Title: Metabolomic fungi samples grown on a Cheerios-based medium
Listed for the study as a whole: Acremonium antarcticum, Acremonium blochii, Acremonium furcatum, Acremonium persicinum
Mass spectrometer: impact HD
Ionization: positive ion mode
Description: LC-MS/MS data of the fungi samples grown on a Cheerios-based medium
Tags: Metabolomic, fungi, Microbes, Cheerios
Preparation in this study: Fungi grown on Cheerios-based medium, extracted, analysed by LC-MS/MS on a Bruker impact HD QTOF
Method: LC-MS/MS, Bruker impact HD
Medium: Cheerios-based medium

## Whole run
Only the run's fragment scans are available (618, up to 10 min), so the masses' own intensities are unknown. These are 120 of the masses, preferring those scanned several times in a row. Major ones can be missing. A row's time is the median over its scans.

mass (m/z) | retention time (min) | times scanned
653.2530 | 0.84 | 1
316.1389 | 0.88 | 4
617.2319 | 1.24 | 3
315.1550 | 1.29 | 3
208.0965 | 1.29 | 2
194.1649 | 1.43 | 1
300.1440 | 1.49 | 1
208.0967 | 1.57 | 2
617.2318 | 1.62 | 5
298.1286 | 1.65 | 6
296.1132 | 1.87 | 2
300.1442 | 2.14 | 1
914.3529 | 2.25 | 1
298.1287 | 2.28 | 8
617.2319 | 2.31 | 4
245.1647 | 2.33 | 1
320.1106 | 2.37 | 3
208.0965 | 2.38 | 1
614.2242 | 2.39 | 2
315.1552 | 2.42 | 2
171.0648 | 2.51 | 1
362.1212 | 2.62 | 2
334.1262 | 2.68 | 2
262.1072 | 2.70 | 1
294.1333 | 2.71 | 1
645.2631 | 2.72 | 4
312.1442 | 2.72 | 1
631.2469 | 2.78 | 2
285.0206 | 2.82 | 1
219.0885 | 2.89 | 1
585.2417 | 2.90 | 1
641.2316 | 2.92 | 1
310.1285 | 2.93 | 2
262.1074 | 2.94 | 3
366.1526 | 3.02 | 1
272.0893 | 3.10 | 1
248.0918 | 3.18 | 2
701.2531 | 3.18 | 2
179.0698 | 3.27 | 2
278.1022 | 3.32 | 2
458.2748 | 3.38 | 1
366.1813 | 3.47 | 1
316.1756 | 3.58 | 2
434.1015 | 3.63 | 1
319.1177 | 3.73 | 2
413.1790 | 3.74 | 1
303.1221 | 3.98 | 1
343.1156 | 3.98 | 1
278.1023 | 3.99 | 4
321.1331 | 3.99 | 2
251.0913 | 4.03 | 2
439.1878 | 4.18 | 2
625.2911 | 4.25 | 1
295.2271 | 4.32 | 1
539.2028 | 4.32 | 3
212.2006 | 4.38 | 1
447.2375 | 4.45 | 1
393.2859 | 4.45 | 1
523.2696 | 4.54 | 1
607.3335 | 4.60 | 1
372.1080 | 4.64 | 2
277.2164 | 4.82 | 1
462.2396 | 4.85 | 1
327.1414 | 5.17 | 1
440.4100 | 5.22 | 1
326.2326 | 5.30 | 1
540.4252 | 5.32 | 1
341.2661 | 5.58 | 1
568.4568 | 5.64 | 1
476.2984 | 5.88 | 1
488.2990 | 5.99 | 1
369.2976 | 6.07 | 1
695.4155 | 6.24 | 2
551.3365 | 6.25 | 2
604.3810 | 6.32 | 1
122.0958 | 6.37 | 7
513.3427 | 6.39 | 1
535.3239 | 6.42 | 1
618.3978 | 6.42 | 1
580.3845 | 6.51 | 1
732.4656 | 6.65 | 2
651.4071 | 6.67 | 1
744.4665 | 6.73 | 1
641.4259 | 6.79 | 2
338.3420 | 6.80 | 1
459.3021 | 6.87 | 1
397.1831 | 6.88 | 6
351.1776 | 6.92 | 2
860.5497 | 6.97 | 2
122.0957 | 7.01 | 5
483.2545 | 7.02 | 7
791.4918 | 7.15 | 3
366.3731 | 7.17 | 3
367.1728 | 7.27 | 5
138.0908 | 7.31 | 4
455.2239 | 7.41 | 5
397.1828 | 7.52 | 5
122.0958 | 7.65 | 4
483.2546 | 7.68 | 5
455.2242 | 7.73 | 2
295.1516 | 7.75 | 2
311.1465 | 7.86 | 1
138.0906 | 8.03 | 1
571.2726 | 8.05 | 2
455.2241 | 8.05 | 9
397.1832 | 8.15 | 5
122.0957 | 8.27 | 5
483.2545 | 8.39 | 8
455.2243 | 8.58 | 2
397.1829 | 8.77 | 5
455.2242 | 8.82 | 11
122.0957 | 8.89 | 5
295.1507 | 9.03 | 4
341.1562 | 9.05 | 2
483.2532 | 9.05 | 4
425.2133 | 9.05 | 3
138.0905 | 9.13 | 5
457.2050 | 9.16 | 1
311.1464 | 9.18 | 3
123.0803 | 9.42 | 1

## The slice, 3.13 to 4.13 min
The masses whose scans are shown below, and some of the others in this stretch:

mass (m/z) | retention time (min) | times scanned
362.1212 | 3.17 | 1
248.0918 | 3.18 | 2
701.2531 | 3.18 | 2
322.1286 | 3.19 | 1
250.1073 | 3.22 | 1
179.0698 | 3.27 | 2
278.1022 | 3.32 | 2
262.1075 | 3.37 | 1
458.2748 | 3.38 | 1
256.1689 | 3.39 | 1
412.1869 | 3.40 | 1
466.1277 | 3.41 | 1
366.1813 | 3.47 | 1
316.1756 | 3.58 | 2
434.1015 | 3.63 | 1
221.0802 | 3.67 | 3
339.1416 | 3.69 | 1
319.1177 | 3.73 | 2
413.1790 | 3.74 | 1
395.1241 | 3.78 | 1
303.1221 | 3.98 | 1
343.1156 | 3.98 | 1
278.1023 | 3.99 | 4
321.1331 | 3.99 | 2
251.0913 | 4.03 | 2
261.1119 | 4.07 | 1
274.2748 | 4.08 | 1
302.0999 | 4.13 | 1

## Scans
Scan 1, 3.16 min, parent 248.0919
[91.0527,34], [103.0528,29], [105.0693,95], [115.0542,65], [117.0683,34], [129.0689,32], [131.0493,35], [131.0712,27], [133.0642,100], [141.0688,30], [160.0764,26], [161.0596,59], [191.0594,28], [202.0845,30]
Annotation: Composition C13H14NO4+; not identified further. Estimated probability 0.98.
Fragment ions: 202.0845 = C12H12NO2+ (CH2O2 lost) | 161.0596 = C10H9O2+ (C3H5NO2 lost) | 160.0764 = C10H10NO+ (C3H4O3 lost) | 141.0688 = C11H9+ | 133.0642 = C9H9O+ | 131.0493 = C9H7O+ | 129.0689 = C10H9+ | 117.0683 = C9H9+ | 115.0542 = C9H7+ | 105.0693 = C8H9+ | 103.0528 = C8H7+ | 91.0527 = C7H7+

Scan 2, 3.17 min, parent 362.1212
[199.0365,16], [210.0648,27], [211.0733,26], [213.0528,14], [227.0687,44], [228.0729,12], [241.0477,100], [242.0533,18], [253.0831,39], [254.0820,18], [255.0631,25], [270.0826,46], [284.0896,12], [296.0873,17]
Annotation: Unassigned.

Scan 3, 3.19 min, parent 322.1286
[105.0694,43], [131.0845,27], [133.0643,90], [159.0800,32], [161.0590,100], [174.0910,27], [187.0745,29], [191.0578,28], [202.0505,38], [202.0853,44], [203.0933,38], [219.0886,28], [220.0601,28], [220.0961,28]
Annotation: Composition C16H20NO6+; not identified further. Estimated probability 0.98.
Fragment ions: 220.0961 = C12H14NO3+ | 220.0601 = C11H10NO4+ | 202.0853 = C12H12NO2+ | 202.0505 = C11H8NO3+ | 187.0745 = C12H11O2+ | 174.0910 = C11H12NO+ | 161.0590 = C10H9O2+ | 159.0800 = C11H11O+ | 133.0643 = C9H9O+ | 131.0845 = C10H11+ | 105.0694 = C8H9+

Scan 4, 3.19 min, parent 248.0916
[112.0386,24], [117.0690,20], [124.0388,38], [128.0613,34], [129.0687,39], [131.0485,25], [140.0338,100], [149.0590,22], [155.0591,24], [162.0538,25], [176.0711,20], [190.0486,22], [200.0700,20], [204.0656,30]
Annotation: C13H14NO4+; most likely C13H13NO4 as [M+H]+. No structure assigned. Estimated probability 0.78.
Fragment ions: 204.0656 = C11H10NO3+ (C2H4O lost) | 200.0700 = C12H10NO2+ (CH4O2 lost) | 190.0486 = C10H8NO3+ (C3H6O lost) | 176.0711 = C10H10NO2+ (C3H4O2 lost) | 162.0538 = C9H8NO2+ (C4H6O2 lost) | 149.0590 = C9H9O2+ (C4H5NO2 lost) | 140.0338 = C6H6NO3+ | 131.0485 = C9H7O+ | 129.0687 = C10H9+ | 124.0388 = C6H6NO2+ | 117.0690 = C9H9+ | 112.0386 = C5H6NO2+

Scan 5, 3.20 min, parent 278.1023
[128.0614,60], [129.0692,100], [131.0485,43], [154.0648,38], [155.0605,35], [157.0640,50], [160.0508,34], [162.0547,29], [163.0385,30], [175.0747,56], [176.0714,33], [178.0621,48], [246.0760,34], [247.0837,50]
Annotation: C14H16NO5+; most likely C14H15NO5 as [M+H]+. No structure assigned. Estimated probability 0.89.
Ranked candidates for C14H15NO5 [M+H]+: Triticone A, C=C1C(=O)C2(C(=O)N1OC)C(=CCC)C=CC(=O)C2O, p=0.36 | not listed, p=0.64
Fragment ions: 246.0760 = C13H12NO4+ (CH4O lost) | 176.0714 = C10H10NO2+ | 175.0747 = C11H11O2+ | 163.0385 = C9H7O3+ | 162.0547 = C9H8NO2+ | 157.0640 = C11H9O+ | 154.0648 = C11H8N+ | 131.0485 = C9H7O+ | 129.0692 = C10H9+

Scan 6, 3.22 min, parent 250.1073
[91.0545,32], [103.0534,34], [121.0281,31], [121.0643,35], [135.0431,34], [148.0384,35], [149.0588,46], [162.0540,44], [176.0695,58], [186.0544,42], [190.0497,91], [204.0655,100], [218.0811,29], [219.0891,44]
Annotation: C13H16NO4+; most likely C13H15NO4 as [M+H]+. No structure assigned. Estimated probability 0.88.
Fragment ions: 218.0811 = C12H12NO3+ (CH4O lost) | 204.0655 = C11H10NO3+ (C2H6O lost) | 190.0497 = C10H8NO3+ (C3H8O lost) | 186.0544 = C11H8NO2+ | 176.0695 = C10H10NO2+ (C3H6O2 lost) | 162.0540 = C9H8NO2+ (C4H8O2 lost) | 149.0588 = C9H9O2+ | 148.0384 = C8H6NO2+ | 135.0431 = C8H7O2+ | 121.0643 = C8H9O+ | 121.0281 = C7H5O2+ | 103.0534 = C8H7+ | 91.0545 = C7H7+

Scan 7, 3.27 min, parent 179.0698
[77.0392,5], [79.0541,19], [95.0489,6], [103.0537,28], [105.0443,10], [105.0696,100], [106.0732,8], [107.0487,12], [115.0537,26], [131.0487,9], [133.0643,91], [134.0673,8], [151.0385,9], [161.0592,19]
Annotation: C10H11O3+; most likely C10H10O3 as [M+H]+. No structure assigned. Estimated probability 0.80.
Fragment ions: 161.0592 = C10H9O2+ (H2O lost) | 151.0385 = C8H7O3+ (C2H4 lost) | 133.0643 = C9H9O+ (CH2O2 lost) | 131.0487 = C9H7O+ (CH4O2 lost) | 115.0537 = C9H7+ (CH2O2 + H2O lost) | 107.0487 = C7H7O+ (C3H4O2 lost) | 105.0696 = C8H9+ (C2H2O3 lost) | 103.0537 = C8H7+ (C2H4O3 lost) | 95.0489 = C6H7O+ (C4H4O2 lost) | 79.0541 = C6H7+ | 77.0392 = C6H5+

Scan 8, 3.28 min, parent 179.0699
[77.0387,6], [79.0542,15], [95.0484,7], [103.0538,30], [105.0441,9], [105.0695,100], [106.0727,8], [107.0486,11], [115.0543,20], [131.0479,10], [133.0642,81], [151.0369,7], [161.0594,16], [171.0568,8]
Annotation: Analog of 6-Methylcoumarin (Cc1ccc2oc(=O)ccc2c1); mass difference +18.0106, +H2O. (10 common, 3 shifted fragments) Ion formula C10H11O3+. Probably water added: a hydrated form, or a less dehydrated ion of the same compound; the site is not known. The formula is firmer than the structure.
Fragment ions: 161.0594 = C10H9O2+ (H2O lost) | 133.0642 = C9H9O+ (CH2O2 lost) | 131.0479 = C9H7O+ (CH4O2 lost) | 115.0543 = C9H7+ (CH2O2 + H2O lost) | 107.0486 = C7H7O+ (C3H4O2 lost) | 105.0695 = C8H9+ (C2H2O3 lost) | 103.0538 = C8H7+ (C2H4O3 lost) | 95.0484 = C6H7O+ (C4H4O2 lost) | 79.0542 = C6H7+ | 77.0387 = C6H5+

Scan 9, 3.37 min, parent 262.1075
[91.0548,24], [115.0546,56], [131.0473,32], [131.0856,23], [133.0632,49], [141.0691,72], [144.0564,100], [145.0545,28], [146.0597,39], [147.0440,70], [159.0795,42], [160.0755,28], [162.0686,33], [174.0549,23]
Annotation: C14H16NO4+; most likely C14H15NO4 as [M+H]+. No structure assigned. Estimated probability 0.92.
Fragment ions: 174.0549 = C10H8NO2+ (C4H8O2 lost) | 160.0755 = C10H10NO+ | 159.0795 = C11H11O+ | 147.0440 = C9H7O2+ | 146.0597 = C9H8NO+ | 141.0691 = C11H9+ | 133.0632 = C9H9O+ | 131.0856 = C10H11+ | 115.0546 = C9H7+ | 91.0548 = C7H7+

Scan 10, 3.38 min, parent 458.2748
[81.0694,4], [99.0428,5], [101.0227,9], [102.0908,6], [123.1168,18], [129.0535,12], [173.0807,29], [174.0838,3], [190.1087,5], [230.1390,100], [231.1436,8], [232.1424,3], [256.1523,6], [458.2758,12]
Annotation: C23H40NO8+; most likely C23H39NO8 as [M+H]+. No structure assigned. Estimated probability 0.92. Likely class: Carboxylic acids and derivatives.
Ranked candidates for C23H39NO8 [M+H]+: CCOC(=O)CCC(=O)OCCN1C(C)(C)CC(OC(=O)CCC(=O)OCC)CC1(C)C (in silico), p=0.22 | not listed, p=0.78
Fragment ions: 458.2758 = precursor | 256.1523 = C13H22NO4+ | 230.1390 = C11H20NO4+ | 173.0807 = C8H13O4+ | 129.0535 = C6H9O3+ | 123.1168 = C9H15+ | 102.0908 = C5H12NO+ | 101.0227 = C4H5O3+ | 99.0428 = C5H7O2+ | 81.0694 = C6H9+

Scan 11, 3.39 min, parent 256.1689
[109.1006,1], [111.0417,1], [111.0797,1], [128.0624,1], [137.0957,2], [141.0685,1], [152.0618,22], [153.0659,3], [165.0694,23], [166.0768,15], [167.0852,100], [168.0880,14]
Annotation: Composition C17H22NO+; not identified further. Estimated probability 1.00. Likely class: Benzene and substituted derivatives.
Fragment ions: 167.0852 = C13H11+ (C4H11NO lost)

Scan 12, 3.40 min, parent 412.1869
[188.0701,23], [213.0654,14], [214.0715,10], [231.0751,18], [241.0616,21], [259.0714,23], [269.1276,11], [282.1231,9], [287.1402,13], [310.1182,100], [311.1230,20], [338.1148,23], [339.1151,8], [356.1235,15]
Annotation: C22H26N3O5+; most likely C22H25N3O5 as [M+H]+. No structure assigned. Estimated probability 0.98.
Ranked candidates: 12,13-dihydroxyfumitremorgin C, COc1ccc2c3c([nH]c2c1)C(C=C(C)C)N1C(=O)C2CCCN2C(=O)C1(O)C3O as [M+H]+, p=0.23 | 12beta-hydroxyverruculogen TR-2, COc1ccc2c3c([nH]c2c1)C(CC(C)(C)O)N1C(=O)C2CCCN2C(=O)C1(O)C3O as [M+H-H2O]+, p=0.04 | COc1ccc2c3c([nH]c2c1)C(CC(C)(C)O)N1C(=O)C2CCCN2C(=O)C1=C3O as [M+H]+ (in silico), p=0.03 | not listed, p=0.70
Fragment ions: 356.1235 = C18H18N3O5+ (C4H8 lost) | 338.1148 = C18H16N3O4+ (C4H10O lost) | 310.1182 = C17H16N3O3+ | 282.1231 = C16H16N3O2+ | 269.1276 = C16H17N2O2+ | 259.0714 = C13H11N2O4+ | 241.0616 = C13H9N2O3+ | 231.0751 = C12H11N2O3+ | 214.0715 = C9H12NO5+ | 213.0654 = C12H9N2O2+ | 188.0701 = C11H10NO2+

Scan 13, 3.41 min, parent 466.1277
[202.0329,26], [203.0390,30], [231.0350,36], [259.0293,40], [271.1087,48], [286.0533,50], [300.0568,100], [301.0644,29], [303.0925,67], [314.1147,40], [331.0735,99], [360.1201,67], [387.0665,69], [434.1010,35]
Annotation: Losses from the precursor: CH4O to 434.1010. Ranked ion formulas (unconfirmed): C20H24N3O8S+, score 0.22.

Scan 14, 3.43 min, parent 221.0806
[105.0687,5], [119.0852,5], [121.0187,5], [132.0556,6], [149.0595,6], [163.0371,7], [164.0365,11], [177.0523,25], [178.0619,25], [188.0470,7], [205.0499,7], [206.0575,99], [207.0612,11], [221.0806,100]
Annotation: Likely Eugenitin, COc1cc2oc(C)cc(=O)c2c(O)c1C or a close isomer (C12H12O4, [M+H]+). Estimated probability 0.76. Likely class: Benzopyrans.
Ranked candidates for C12H12O4 [M+H]+: Eugenitin, COc1cc2oc(C)cc(=O)c2c(O)c1C, p=0.30 | 2,6-dimethyl-5-methoxyl-7-hydroxylchromone, COc1c(C)c(O)cc2oc(C)cc(=O)c12, p=0.06 | Isoeugenitin, COc1cc(O)c2c(=O)cc(C)oc2c1C, p=0.04 | not listed, p=0.60
Fragment ions: 221.0806 = precursor | 205.0499 = C11H9O4+ (CH4 lost) | 149.0595 = C9H9O2+ (C3H4O2 lost) | 119.0852 = C9H11+ | 105.0687 = C8H9+

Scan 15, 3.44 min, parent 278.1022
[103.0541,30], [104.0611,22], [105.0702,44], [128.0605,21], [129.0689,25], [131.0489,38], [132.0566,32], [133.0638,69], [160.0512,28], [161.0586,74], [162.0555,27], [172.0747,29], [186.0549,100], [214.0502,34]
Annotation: C14H16NO5+; most likely C14H15NO5 as [M+H]+. No structure assigned. Estimated probability 0.70.
Ranked candidates for C14H15NO5 [M+H]+: Triticone A, C=C1C(=O)C2(C(=O)N1OC)C(=CCC)C=CC(=O)C2O, p=0.44 | not listed, p=0.56
Fragment ions: 214.0502 = C12H8NO3+ | 186.0549 = C11H8NO2+ (C3H8O3 lost) | 172.0747 = C11H10NO+ | 162.0555 = C9H8NO2+ | 161.0586 = C10H9O2+ | 133.0638 = C9H9O+ | 131.0489 = C9H7O+ | 129.0689 = C10H9+ | 105.0702 = C8H9+ | 103.0541 = C8H7+

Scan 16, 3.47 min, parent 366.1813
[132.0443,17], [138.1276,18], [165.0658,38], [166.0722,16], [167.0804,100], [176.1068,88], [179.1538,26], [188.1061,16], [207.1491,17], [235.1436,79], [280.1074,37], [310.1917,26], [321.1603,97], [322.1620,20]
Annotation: [M+H]+, C21H23N3O3, CC1(C)C2CC34CCCN3C(=O)C2(CC12Nc1ccccc1C2=O)NC4=O, Brevianamide A [level 2] Regioisomers cannot be ruled out by MS2.
Fragment ions: 321.1603 = C20H21N2O2+ (CH3NO lost) | 310.1917 = C19H24N3O+ (C2O2 lost) | 280.1074 = C16H14N3O2+ (C5H10O lost) | 235.1436 = C13H19N2O2+ | 207.1491 = C12H19N2O+ | 188.1061 = C12H14NO+ | 179.1538 = C11H19N2+ | 176.1068 = C11H14NO+ | 167.0804 = C8H11N2O2+ | 165.0658 = C8H9N2O2+ | 138.1276 = C9H16N+ | 132.0443 = C8H6NO+

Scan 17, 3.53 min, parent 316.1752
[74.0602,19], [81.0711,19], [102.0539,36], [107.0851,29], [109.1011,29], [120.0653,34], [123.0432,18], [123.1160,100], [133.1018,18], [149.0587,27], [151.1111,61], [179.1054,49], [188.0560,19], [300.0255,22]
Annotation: C15H26NO6+; most likely C15H25NO6 as [M+H]+. No structure assigned. Estimated probability 0.93. Likely class: Carboxylic acids and derivatives.
Fragment ions: 188.0560 = C7H10NO5+ | 179.1054 = C11H15O2+ | 151.1111 = C10H15O+ | 149.0587 = C9H9O2+ | 133.1018 = C10H13+ | 123.1160 = C9H15+ | 120.0653 = C4H10NO3+ | 109.1011 = C8H13+ | 107.0851 = C8H11+ | 102.0539 = C4H8NO2+ | 74.0602 = C3H8NO+

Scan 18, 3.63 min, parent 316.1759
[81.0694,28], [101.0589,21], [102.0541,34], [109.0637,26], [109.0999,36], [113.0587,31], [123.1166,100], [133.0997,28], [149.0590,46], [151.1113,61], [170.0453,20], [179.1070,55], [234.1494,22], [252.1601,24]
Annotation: C15H26NO6+; most likely C15H25NO6 as [M+H]+. No structure assigned. Estimated probability 0.91.
Fragment ions: 252.1601 = C14H22NO3+ (CH2O2 + H2O lost) | 234.1494 = C14H20NO2+ | 179.1070 = C11H15O2+ | 170.0453 = C7H8NO4+ | 151.1113 = C10H15O+ | 149.0590 = C9H9O2+ | 133.0997 = C10H13+ | 123.1166 = C9H15+ | 113.0587 = C6H9O2+ | 109.0999 = C8H13+ | 109.0637 = C7H9O+ | 102.0541 = C4H8NO2+ | 101.0589 = C5H9O2+ | 81.0694 = C6H9+

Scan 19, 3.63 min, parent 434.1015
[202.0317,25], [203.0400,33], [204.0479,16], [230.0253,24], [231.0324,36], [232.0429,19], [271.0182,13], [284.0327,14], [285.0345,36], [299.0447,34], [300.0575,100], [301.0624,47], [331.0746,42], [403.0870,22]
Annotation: Ranked ion formulas (unconfirmed): C19H20N3O7S+, score 0.38.

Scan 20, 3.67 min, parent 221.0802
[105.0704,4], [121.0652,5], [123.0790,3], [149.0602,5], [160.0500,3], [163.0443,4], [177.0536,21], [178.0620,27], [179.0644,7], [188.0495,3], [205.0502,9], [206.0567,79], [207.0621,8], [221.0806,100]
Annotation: C12H12O4, [M+H]+: Eugenitin or an isomer (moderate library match). c1(C)c(OC)cc2oc(C)cc(=O)c2c1O Alternative with the same formula: 5,7-Dimethoxy-4-methylcoumarin (COc1cc(OC)c2c(C)cc(=O)oc2c1).
Fragment ions: 221.0806 = precursor | 205.0502 = C11H9O4+ (CH4 lost) | 177.0536 = C10H9O3+ (C2H4O lost) | 149.0602 = C9H9O2+ (C3H4O2 lost)

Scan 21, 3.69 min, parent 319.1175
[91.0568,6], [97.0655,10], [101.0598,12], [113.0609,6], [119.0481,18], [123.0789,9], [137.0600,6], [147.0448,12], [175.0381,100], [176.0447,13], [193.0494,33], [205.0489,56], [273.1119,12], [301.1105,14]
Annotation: C17H19O6+; most likely C17H18O6 as [M+H]+. No structure assigned. Estimated probability 0.75.
Ranked candidates for C17H18O6 [M+H]+: CC(=CCc1c(O)c2c(c(C)c1C=O)COC2=O)CCC(=O)O, p=0.10 | not listed, p=0.90
Fragment ions: 273.1119 = C16H17O4+ (CH2O2 lost) | 205.0489 = C11H9O4+ | 193.0494 = C10H9O4+ | 175.0381 = C10H7O3+ | 147.0448 = C9H7O2+ | 137.0600 = C8H9O2+ | 119.0481 = C8H7O+ | 101.0598 = C5H9O2+ | 97.0655 = C6H9O+

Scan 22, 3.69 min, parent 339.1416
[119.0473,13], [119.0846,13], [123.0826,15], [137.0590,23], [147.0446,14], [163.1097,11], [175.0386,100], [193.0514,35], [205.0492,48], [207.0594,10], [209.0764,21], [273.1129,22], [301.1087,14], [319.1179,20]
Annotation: C17H23O7+; most likely C17H22O7 as [M+H]+. No structure assigned. A better scan would help confirm this. Estimated probability 0.77.
Fragment ions: 273.1129 = C16H17O4+ | 205.0492 = C11H9O4+ | 175.0386 = C10H7O3+ | 147.0446 = C9H7O2+ | 137.0590 = C8H9O2+ | 119.0846 = C9H11+

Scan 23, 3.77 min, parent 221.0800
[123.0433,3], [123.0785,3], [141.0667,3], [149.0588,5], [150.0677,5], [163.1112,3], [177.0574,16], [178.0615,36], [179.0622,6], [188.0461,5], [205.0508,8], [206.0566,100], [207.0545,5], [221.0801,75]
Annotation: [M+H]+ of C12H12O4. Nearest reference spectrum Eugenitin, COc1cc2oc(C)cc(=O)c2c(O)c1C; the fit is partial, so an isomer is as likely. (Organoheterocyclic compounds / Benzopyrans).
Fragment ions: 221.0801 = precursor | 149.0588 = C9H9O2+ (C3H4O2 lost)

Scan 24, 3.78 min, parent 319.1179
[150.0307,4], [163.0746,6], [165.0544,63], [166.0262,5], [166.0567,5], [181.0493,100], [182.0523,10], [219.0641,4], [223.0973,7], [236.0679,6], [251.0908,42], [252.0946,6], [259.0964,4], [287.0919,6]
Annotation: Dechlorogriseofulvin, C17H18O6, [M+H]+, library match (level 2). SMILES c12c(OC)cc(OC)cc1OC1(C2=O)C(OC)=CC(=O)CC1C. Class: Organoheterocyclic compounds / Benzofurans.
Fragment ions: 287.0919 = C16H15O5+ (CH4O lost) | 259.0964 = C15H15O4+ (C2H4O2 lost) | 251.0908 = C13H15O5+ (C4H4O lost) | 223.0973 = C12H15O4+ (C5H4O2 lost) | 219.0641 = C12H11O4+ | 181.0493 = C9H9O4+ | 165.0544 = C9H9O3+ | 163.0746 = C10H11O2+

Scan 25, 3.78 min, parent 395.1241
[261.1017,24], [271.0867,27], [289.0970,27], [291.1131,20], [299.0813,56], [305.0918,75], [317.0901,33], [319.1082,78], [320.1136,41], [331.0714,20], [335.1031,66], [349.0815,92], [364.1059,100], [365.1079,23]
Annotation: C21H19N2O6+; most likely C21H18N2O6 as [M+H]+. No structure assigned. Estimated probability 0.79.
Fragment ions: 349.0815 = C19H13N2O5+ (C2H6O lost) | 335.1031 = C19H15N2O4+ (C2H4O2 lost) | 331.0714 = C19H11N2O4+ | 319.1082 = C19H15N2O3+ (C2H4O3 lost) | 317.0901 = C19H13N2O3+ (C2H6O3 lost) | 305.0918 = C18H13N2O3+ (C3H6O3 lost) | 299.0813 = C19H11N2O2+ | 291.1131 = C18H15N2O2+ | 289.0970 = C18H13N2O2+ | 271.0867 = C18H11N2O+ | 261.1017 = C17H13N2O+

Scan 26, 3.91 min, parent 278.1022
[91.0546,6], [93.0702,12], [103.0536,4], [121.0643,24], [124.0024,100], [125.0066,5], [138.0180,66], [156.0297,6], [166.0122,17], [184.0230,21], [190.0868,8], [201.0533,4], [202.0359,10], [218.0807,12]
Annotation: Likely MCA17-1, CC=CC=CC=CC(O)=C1C(=O)NC(CC(=O)O)C1=O (C14H15NO5, [M+H]+). Estimated probability 0.75.
Ranked candidates for C14H15NO5 [M+H]+: MCA17-1, CC=CC=CC=CC(O)=C1C(=O)NC(CC(=O)O)C1=O, p=0.75 | not listed, p=0.25
Fragment ions: 218.0807 = C12H12NO3+ (C2H4O2 lost) | 190.0868 = C11H12NO2+ (C3H4O3 lost) | 184.0230 = C7H6NO5+ (C7H10 lost) | 166.0122 = C7H4NO4+ | 156.0297 = C6H6NO4+ | 138.0180 = C6H4NO3+ | 121.0643 = C8H9O+ | 103.0536 = C8H7+ | 93.0702 = C7H9+ | 91.0546 = C7H7+

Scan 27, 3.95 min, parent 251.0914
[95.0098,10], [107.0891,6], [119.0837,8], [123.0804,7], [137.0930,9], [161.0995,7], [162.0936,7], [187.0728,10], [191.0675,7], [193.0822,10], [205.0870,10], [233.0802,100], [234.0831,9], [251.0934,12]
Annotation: C13H15O5+; most likely C13H14O5 as [M+H]+. No structure assigned. Estimated probability 0.84.
Ranked candidates for C13H14O5 [M+H]+: Citrinin, CC1=C2C(=COC(C)C2C)C(O)=C(C(=O)O)C1=O, p=0.44 | CC1=C2C(=COC(C)C2C)C(=O)C(=C(O)O)C1=O, p=0.08 | not listed, p=0.48
Fragment ions: 251.0934 = precursor | 233.0802 = C13H13O4+ (H2O lost) | 205.0870 = C12H13O3+ (CH2O2 lost)

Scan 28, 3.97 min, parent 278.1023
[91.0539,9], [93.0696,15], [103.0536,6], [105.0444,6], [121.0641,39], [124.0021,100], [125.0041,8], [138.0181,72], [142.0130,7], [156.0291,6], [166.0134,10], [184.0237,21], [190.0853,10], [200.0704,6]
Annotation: Likely MCA17-1, CC=CC=CC=CC(O)=C1C(=O)NC(CC(=O)O)C1=O (C14H15NO5, [M+H]+). Estimated probability 0.75.
Ranked candidates for C14H15NO5 [M+H]+: MCA17-1, CC=CC=CC=CC(O)=C1C(=O)NC(CC(=O)O)C1=O, p=0.75 | not listed, p=0.25
Fragment ions: 200.0704 = C12H10NO2+ (C2H6O3 lost) | 190.0853 = C11H12NO2+ (C3H4O3 lost) | 184.0237 = C7H6NO5+ (C7H10 lost) | 166.0134 = C7H4NO4+ | 156.0291 = C6H6NO4+ | 142.0130 = C5H4NO4+ | 138.0181 = C6H4NO3+ | 121.0641 = C8H9O+ | 103.0536 = C8H7+ | 93.0696 = C7H9+ | 91.0539 = C7H7+

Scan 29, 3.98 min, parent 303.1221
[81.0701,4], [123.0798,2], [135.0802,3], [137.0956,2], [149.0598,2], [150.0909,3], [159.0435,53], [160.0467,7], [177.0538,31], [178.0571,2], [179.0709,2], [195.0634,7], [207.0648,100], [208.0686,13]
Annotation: Likely mycophenolic acid, COc1c(C)c2c(c(O)c1CC=C(C)CCC(=O)O)C(=O)OC2 (C17H20O6, [M+H-H2O]+). Estimated probability 0.87. Likely class: Isocoumarans.
Ranked candidates for C17H20O6 [M+H-H2O]+: mycophenolic acid, COc1c(C)c2c(c(O)c1CC=C(C)CCC(=O)O)C(=O)OC2, p=0.87 | COc1c(C)c2c(c(O)c1CC=C(C)CCC(=O)O)CC(=O)O2, p=0.03 | not listed, p=0.10
Fragment ions: 207.0648 = C11H11O4+ (C6H8O lost) | 195.0634 = C10H11O4+ | 177.0538 = C10H9O3+ | 159.0435 = C10H7O2+

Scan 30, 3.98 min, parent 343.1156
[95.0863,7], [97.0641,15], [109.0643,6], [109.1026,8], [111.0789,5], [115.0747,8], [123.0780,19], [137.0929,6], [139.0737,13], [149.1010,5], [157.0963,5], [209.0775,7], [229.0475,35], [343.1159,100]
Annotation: Tentative composition C17H20NaO6+. Estimated probability 0.72.
Ranked candidates for C17H20O6 [M+Na]+: mycophenolic acid, COc1c(C)c2c(c(O)c1CC=C(C)CCC(=O)O)C(=O)OC2, p=0.11 | COc1c(C)c2c(c(O)c1CCC(C)=CCC(=O)O)C(=O)OC2, p=0.04 | COC(=O)CCC=CCc1c(O)c2c(c(C)c1OC)COC2=O, p=0.03 | not listed, p=0.82
Fragment ions: 343.1159 = precursor | 137.0929 = C7H14NaO+ | 115.0747 = C6H11O2+ | 109.0643 = C7H9O+ | 97.0641 = C6H9O+ | 95.0863 = C7H11+

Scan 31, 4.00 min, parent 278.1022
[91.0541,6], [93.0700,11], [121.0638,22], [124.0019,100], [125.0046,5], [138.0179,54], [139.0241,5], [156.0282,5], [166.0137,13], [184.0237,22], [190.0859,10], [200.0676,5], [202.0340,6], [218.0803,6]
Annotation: Likely MCA17-1, CC=CC=CC=CC(O)=C1C(=O)NC(CC(=O)O)C1=O (C14H15NO5, [M+H]+). Estimated probability 0.75.
Ranked candidates for C14H15NO5 [M+H]+: MCA17-1, CC=CC=CC=CC(O)=C1C(=O)NC(CC(=O)O)C1=O, p=0.75 | not listed, p=0.25
Fragment ions: 218.0803 = C12H12NO3+ (C2H4O2 lost) | 190.0859 = C11H12NO2+ (C3H4O3 lost) | 184.0237 = C7H6NO5+ (C7H10 lost) | 166.0137 = C7H4NO4+ | 156.0282 = C6H6NO4+ | 138.0179 = C6H4NO3+ | 121.0638 = C8H9O+ | 93.0700 = C7H9+ | 91.0541 = C7H7+

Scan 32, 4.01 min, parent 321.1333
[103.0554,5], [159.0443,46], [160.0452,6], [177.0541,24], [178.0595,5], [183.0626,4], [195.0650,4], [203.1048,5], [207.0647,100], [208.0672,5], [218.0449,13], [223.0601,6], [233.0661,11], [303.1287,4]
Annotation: Elutes with scan 29, and the two masses fit one molecule, C17H20O6, as [M+H-H2O]+ there and [M+H]+ here. C17H20O6, [M+H]+: mycophenolic acid or an isomer (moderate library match). COc1c(C)c2c(c(O)c1CC=C(C)CCC(=O)O)C(=O)OC2. Class: Isocoumarans.
Fragment ions: 207.0647 = C11H11O4+ | 195.0650 = C10H11O4+ | 177.0541 = C10H9O3+ | 159.0443 = C10H7O2+

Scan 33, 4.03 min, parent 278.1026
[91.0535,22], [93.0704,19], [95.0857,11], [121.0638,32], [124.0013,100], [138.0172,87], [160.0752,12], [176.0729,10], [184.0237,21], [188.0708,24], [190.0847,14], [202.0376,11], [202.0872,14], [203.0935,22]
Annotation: Composition C14H16NO5+; not identified further. Estimated probability 1.00.
Fragment ions: 202.0872 = C12H12NO2+ (C2H4O3 lost) | 190.0847 = C11H12NO2+ (C3H4O3 lost) | 188.0708 = C11H10NO2+ (C3H6O3 lost) | 184.0237 = C7H6NO5+ (C7H10 lost) | 160.0752 = C10H10NO+ | 138.0172 = C6H4NO3+ | 121.0638 = C8H9O+ | 95.0857 = C7H11+ | 93.0704 = C7H9+ | 91.0535 = C7H7+

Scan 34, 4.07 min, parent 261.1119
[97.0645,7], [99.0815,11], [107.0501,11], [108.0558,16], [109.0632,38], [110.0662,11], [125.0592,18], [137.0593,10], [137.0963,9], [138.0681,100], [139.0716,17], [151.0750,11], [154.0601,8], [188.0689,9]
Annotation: [M+H]+ of C15H16O4; best candidate, uncertain: Cyperine, COc1cc(C)c(Oc2cc(C)cc(O)c2)c(O)c1. Estimated probability 0.69.
Ranked candidates for C15H16O4 [M+H]+: Cyperine, COc1cc(C)c(Oc2cc(C)cc(O)c2)c(O)c1, p=0.69 | 2-(3-hydroxy-5-methylphenoxy)-3-methoxy-5-methylphenol, COc1cc(C)cc(O)c1Oc1cc(C)cc(O)c1, p=0.04 | not listed, p=0.27
Fragment ions: 151.0750 = C9H11O2+ | 137.0963 = C9H13O+ | 137.0593 = C8H9O2+ | 125.0592 = C7H9O2+ | 109.0632 = C7H9O+ | 107.0501 = C7H7O+ | 99.0815 = C6H11O+ | 97.0645 = C6H9O+

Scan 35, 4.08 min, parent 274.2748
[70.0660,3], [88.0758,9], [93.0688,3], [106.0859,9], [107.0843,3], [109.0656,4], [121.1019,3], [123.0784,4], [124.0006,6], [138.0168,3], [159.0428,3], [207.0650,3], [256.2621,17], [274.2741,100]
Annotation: Composition C16H36NO2+; not identified further. Estimated probability 0.92.
Ranked candidates: Lauryldiethanolamine, CCCCCCCCCCCCN(CCO)CCO as [M+H]+, p=0.26 | Palmitic acid, CCCCCCCCCCCCCCCC(=O)O as [M+NH4]+, p=0.11 | not listed, p=0.63
Fragment ions: 274.2741 = precursor | 256.2621 = C16H34NO+ (H2O lost) | 121.1019 = C9H13+ | 107.0843 = C8H11+ | 106.0859 = C4H12NO2+ | 93.0688 = C7H9+ | 88.0758 = C4H10NO+ | 70.0660 = C4H8N+

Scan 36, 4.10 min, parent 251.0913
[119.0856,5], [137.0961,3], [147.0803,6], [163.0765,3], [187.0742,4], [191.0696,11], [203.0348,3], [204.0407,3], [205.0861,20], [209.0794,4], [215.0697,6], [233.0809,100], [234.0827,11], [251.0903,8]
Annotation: Best structure, with high confidence: Citrinin, CC1=C2C(=COC(C)C2C)C(=O)C(C(=O)O)=C1O (C13H14O5, [M+H]+). Estimated probability 0.99. Likely class: Benzopyrans.
Ranked candidates for C13H14O5 [M+H]+: Citrinin, CC1=C2C(=COC(C)C2C)C(=O)C(C(=O)O)=C1O, p=0.99 | not listed, p=0.01
Fragment ions: 251.0903 = precursor | 233.0809 = C13H13O4+ (H2O lost) | 215.0697 = C13H11O3+ (2 H2O lost) | 205.0861 = C12H13O3+ (CH2O2 lost) | 191.0696 = C11H11O3+ (C2H4O2 lost) | 147.0803 = C10H11O+ | 119.0856 = C9H11+

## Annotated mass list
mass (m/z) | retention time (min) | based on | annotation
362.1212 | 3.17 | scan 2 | unknown
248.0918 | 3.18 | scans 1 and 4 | probably C13H13NO4 [M+H]+
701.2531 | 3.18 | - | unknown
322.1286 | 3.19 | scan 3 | C16H20NO6+
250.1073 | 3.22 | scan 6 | probably C13H15NO4 [M+H]+
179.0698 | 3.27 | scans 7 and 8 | probably C10H10O3 [M+H]+
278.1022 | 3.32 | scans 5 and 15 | probably C14H15NO5 [M+H]+
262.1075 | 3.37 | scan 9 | probably C14H15NO4 [M+H]+
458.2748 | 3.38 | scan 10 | probably C23H39NO8 [M+H]+
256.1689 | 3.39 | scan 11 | C17H22NO+
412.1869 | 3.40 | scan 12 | probably C22H25N3O5 [M+H]+
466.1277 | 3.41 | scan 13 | unknown
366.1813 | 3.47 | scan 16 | putatively Brevianamide A, C21H23N3O3 [M+H]+
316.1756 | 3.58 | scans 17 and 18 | probably C15H25NO6 [M+H]+
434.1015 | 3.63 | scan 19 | unknown
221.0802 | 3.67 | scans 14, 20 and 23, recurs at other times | likely Eugenitin or an isomer, C12H12O4 [M+H]+ (perhaps background, or a peak's tail)
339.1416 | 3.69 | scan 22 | probably C17H22O7 [M+H]+
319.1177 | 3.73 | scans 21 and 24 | putatively Dechlorogriseofulvin, C17H18O6 [M+H]+
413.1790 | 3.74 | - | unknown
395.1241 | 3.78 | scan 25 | probably C21H18N2O6 [M+H]+
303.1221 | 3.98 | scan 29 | likely mycophenolic acid, C17H20O6 [M+H-H2O]+
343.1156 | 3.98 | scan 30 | tentatively C17H20NaO6+
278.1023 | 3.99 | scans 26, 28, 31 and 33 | likely MCA17-1, C14H15NO5 [M+H]+
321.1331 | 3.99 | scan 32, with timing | probably [M+H]+ of the molecule that gives 303.1221 (likely mycophenolic acid)
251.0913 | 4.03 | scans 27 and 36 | Citrinin, C13H14O5 [M+H]+
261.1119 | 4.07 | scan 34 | tentatively Cyperine, C15H16O4 [M+H]+
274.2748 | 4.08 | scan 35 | C16H36NO2+
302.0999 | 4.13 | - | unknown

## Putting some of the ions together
- At 3.98 min, 2 masses probably come from one molecule, likely mycophenolic acid (C17H20O6): 303.1221 [M+H-H2O]+ and 321.1331 [M+H]+.